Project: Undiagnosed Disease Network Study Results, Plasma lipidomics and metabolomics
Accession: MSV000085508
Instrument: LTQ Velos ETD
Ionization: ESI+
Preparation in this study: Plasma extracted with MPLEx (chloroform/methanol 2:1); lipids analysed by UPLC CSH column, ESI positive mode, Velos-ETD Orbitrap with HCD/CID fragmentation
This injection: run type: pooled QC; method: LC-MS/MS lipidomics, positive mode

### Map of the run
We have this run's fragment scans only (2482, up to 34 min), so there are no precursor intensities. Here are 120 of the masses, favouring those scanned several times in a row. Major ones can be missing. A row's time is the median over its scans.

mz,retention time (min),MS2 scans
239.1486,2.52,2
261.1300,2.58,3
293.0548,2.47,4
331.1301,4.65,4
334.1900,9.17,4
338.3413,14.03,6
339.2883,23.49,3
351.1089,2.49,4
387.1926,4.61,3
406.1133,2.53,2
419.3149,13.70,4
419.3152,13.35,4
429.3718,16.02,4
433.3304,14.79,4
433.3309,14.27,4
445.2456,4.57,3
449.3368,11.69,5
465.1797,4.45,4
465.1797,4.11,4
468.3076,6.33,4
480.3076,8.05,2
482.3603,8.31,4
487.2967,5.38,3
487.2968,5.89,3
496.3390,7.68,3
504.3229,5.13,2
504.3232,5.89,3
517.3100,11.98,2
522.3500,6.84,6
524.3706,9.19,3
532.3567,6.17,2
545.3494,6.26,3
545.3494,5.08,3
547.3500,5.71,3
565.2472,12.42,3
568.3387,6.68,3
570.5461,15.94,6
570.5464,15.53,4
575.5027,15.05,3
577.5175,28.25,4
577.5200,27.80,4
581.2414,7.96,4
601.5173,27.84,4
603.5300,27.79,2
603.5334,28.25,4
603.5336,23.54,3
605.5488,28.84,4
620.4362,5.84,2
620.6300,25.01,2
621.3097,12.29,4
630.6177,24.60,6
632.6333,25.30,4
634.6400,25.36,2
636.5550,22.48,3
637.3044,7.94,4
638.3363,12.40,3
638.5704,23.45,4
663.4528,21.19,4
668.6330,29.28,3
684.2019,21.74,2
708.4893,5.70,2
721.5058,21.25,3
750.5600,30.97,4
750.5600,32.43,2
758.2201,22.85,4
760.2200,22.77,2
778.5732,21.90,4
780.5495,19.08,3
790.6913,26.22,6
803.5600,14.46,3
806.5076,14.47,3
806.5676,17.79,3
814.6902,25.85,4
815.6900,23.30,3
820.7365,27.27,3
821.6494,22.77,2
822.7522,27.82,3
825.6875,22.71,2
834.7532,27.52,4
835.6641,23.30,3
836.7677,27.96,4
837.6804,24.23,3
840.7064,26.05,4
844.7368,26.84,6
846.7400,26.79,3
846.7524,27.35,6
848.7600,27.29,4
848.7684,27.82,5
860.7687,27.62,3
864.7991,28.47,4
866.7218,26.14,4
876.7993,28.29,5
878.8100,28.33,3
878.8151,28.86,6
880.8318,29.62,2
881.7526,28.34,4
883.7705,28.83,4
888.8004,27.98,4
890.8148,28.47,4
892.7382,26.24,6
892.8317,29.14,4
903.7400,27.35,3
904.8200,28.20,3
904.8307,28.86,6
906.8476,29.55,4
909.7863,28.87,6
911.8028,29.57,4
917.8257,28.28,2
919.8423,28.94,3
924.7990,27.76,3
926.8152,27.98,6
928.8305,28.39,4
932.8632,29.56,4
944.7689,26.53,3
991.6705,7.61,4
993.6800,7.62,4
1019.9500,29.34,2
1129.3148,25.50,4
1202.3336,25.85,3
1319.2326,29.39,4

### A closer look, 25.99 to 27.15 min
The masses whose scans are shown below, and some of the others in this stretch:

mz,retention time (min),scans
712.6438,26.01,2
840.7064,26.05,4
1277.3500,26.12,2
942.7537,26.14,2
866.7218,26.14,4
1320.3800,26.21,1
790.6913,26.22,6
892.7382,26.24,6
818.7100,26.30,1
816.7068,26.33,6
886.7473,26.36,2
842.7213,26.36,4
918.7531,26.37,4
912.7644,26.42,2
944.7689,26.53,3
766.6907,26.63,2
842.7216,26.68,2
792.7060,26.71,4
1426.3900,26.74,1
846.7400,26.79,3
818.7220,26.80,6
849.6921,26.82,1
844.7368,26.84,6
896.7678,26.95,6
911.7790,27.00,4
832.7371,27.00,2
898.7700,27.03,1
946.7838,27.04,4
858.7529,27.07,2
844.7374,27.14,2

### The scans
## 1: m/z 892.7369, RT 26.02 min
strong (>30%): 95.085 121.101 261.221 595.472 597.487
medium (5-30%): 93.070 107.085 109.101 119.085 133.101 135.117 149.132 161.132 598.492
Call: [M+NH4]+ of TG 54:8, C57H94O6 (rule-based lipid annotation).

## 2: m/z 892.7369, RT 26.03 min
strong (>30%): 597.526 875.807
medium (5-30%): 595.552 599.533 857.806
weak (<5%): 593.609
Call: Tentative composition C57H98NO6+. Much of the strong signal is not assigned to this ion.

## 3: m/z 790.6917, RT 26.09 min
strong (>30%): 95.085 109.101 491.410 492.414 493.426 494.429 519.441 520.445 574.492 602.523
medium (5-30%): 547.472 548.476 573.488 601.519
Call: triacylglycerol; TG 46:3; C49H88O6; [M+NH4]+.

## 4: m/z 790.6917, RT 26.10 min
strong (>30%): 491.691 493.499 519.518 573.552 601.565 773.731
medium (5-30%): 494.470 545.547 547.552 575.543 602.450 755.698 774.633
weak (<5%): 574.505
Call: Tentative composition C49H92NO6+.

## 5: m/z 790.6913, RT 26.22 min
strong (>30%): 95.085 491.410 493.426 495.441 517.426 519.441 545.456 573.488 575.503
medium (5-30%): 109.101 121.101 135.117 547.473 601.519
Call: [M+NH4]+ of TG 46:3, C49H88O6 (rule-based lipid annotation). Sum composition; the individual chains are not resolved.

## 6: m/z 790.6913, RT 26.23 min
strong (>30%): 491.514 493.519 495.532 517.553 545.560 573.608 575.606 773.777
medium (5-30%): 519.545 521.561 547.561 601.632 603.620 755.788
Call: Tentative composition C49H92NO6+. This scan alone may not settle the call.

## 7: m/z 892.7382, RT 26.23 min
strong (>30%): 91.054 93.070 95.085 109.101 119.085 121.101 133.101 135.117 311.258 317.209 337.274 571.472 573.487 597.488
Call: Level 3: TG 54:8 | C57H94O6 | [M+NH4]+.

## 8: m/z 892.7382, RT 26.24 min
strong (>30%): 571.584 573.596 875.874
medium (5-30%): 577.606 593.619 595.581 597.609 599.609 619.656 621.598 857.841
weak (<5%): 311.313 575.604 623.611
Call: Tentative composition C57H98NO6+. This scan alone may not settle the call.

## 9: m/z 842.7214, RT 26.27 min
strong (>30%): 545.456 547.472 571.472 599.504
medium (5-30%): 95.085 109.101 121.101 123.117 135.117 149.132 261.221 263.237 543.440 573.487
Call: triacylglycerol; TG 50:5; C53H92O6; [M+NH4]+.

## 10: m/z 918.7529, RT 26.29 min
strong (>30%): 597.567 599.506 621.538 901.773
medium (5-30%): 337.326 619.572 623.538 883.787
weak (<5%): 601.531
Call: Ion formula C59H100NO6+; adduct and structure open.

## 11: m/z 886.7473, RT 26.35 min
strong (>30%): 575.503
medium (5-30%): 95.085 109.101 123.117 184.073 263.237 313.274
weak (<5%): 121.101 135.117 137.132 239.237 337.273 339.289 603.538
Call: Ion C55H100NO7+, likely [M+NH4]+ of C55H96O7; structure open. Class: Glycerolipids.

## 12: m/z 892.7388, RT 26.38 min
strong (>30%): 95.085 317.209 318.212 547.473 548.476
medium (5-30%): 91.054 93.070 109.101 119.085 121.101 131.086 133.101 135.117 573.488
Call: Lipid: TG 54:8 (C57H94O6, [M+NH4]+).

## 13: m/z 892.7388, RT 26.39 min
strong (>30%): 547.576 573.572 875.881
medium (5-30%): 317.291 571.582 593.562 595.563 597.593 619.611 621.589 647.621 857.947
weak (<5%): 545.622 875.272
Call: Tentative composition C57H98NO6+.

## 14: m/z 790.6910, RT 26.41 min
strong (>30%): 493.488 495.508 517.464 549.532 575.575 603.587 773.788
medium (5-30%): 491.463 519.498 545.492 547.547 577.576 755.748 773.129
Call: Tentative composition C49H92NO6+.

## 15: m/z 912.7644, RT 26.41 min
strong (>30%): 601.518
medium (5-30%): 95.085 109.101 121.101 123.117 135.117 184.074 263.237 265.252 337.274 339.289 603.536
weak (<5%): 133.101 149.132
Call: Tentative composition C57H102NO7+.

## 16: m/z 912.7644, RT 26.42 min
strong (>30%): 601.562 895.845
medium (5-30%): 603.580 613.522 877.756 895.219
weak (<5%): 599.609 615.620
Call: Tentative composition C57H102NO7+. This scan alone may not settle the call.

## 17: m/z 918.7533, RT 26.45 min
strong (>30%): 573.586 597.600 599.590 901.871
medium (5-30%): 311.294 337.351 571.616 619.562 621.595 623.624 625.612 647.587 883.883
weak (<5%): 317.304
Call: Tentative composition C59H100NO6+.

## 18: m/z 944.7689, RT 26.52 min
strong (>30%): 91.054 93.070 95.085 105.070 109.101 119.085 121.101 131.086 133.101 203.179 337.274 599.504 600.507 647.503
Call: triacylglycerol; TG 58:10; C61H98O6; [M+NH4]+.

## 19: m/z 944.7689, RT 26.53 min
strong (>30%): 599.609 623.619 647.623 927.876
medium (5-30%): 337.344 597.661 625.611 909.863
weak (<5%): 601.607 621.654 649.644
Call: Tentative composition C61H102NO6+.

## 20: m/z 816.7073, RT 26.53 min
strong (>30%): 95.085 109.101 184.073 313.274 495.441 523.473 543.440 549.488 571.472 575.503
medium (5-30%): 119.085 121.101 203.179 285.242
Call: triacylglycerol; TG 48:4; C51H90O6; [M+NH4]+.

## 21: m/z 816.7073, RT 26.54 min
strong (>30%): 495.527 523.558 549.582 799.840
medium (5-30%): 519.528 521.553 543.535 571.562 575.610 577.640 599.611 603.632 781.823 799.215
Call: Tentative composition C51H94NO6+. This scan alone may not settle the call.

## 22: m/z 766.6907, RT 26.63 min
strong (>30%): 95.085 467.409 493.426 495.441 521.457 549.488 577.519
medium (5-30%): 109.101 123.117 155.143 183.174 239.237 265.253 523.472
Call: [M+NH4]+ of TG 44:1, C47H88O6 (rule-based lipid annotation).

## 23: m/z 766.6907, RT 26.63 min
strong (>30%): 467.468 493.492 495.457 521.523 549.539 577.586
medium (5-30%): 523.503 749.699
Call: Tentative composition C47H92NO6+. This scan alone may not settle the call. Much of the strong signal is not assigned to this ion.

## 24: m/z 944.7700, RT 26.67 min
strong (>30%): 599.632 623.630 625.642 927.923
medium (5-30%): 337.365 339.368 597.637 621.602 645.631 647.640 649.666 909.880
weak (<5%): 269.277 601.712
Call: Tentative composition C61H102NO6+.

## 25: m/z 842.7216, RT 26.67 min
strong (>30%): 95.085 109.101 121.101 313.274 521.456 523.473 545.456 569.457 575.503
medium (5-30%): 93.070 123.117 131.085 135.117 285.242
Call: Level 3: TG 50:5 | C53H92O6 | [M+NH4]+.

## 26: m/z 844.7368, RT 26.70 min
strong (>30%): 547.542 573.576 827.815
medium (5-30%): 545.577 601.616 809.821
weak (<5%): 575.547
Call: Ion formula C53H98NO6+; adduct and structure open. This scan alone may not settle the call. Much of the strong signal is not assigned to this ion.

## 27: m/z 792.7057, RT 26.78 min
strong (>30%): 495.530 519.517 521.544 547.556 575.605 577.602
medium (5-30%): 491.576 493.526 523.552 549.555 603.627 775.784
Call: Tentative composition C49H94NO6+.

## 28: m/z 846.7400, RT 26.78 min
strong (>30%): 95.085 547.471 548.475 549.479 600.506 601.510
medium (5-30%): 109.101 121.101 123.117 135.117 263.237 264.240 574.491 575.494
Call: By mass alone: 135.117 C10H15+, 123.117 C9H15+, 121.101 C9H13+, 109.101 C8H13+, 95.085 C7H11+. No formula scored well. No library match.

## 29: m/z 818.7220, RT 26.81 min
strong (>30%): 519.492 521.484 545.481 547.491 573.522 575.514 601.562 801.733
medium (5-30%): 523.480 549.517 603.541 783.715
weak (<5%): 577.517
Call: Tentative composition C51H96NO6+.

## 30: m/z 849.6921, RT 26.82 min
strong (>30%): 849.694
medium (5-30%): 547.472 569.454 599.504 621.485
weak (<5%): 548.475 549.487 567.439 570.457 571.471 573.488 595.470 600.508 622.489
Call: Tentative composition C53H94NaO6+.

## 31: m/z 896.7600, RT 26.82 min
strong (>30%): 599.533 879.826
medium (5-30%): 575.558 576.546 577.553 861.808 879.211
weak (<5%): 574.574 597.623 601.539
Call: Ion formula C57H100NO6+; adduct and structure open. What was isolated is the M+2 isotope of that ion.

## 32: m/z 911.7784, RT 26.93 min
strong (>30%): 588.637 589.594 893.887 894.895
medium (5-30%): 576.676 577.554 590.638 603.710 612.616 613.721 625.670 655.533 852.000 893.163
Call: Ion formula C57H103N2O6+; adduct and structure open. Another ion of the same compound would help confirm this.

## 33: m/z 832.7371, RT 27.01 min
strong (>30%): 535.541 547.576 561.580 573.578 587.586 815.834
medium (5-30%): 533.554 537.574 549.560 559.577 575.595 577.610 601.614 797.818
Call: Ion formula C52H98NO6+; adduct and structure open. This scan alone may not settle the call.

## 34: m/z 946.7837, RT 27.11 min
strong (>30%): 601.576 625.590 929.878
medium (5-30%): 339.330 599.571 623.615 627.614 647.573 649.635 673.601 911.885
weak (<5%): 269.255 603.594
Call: Ion C61H104NO6+, likely [M+NH4]+ of C61H100O6; structure open.

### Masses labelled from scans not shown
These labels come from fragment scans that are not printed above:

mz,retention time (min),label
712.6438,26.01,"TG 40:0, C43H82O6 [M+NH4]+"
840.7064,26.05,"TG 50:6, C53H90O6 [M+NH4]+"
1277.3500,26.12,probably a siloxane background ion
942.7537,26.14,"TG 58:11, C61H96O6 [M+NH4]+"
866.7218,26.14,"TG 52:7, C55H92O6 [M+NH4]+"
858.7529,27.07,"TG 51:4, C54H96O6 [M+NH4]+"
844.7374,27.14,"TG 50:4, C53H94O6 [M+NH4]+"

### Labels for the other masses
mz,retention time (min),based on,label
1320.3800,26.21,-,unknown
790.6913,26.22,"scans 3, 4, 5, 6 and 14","TG 46:3, C49H88O6 [M+NH4]+"
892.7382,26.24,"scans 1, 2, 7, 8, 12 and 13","TG 54:8, C57H94O6 [M+NH4]+"
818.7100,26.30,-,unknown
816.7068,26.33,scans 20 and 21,"TG 48:4, C51H90O6 [M+NH4]+"
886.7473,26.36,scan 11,probably C55H96O7 [M+NH4]+
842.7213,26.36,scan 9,"TG 50:5, C53H92O6 [M+NH4]+"
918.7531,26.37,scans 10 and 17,C59H100NO6+
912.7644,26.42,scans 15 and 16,tentatively C57H102NO7+
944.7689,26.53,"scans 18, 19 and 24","TG 58:10, C61H98O6 [M+NH4]+"
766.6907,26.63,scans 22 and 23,"TG 44:1, C47H88O6 [M+NH4]+"
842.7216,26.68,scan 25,"TG 50:5, C53H92O6 [M+NH4]+"
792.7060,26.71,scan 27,tentatively C49H94NO6+
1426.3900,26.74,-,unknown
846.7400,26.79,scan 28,unknown
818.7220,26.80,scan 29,tentatively C51H96NO6+
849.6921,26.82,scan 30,tentatively C53H94NaO6+
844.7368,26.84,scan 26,probably C53H98NO6+ (the spectrum may be mixed)
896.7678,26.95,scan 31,perhaps an isotope peak of C57H100NO6+
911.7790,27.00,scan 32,probably C57H103N2O6+
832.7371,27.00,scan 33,probably C52H98NO6+
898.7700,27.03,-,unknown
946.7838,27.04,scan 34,probably C61H100O6 [M+NH4]+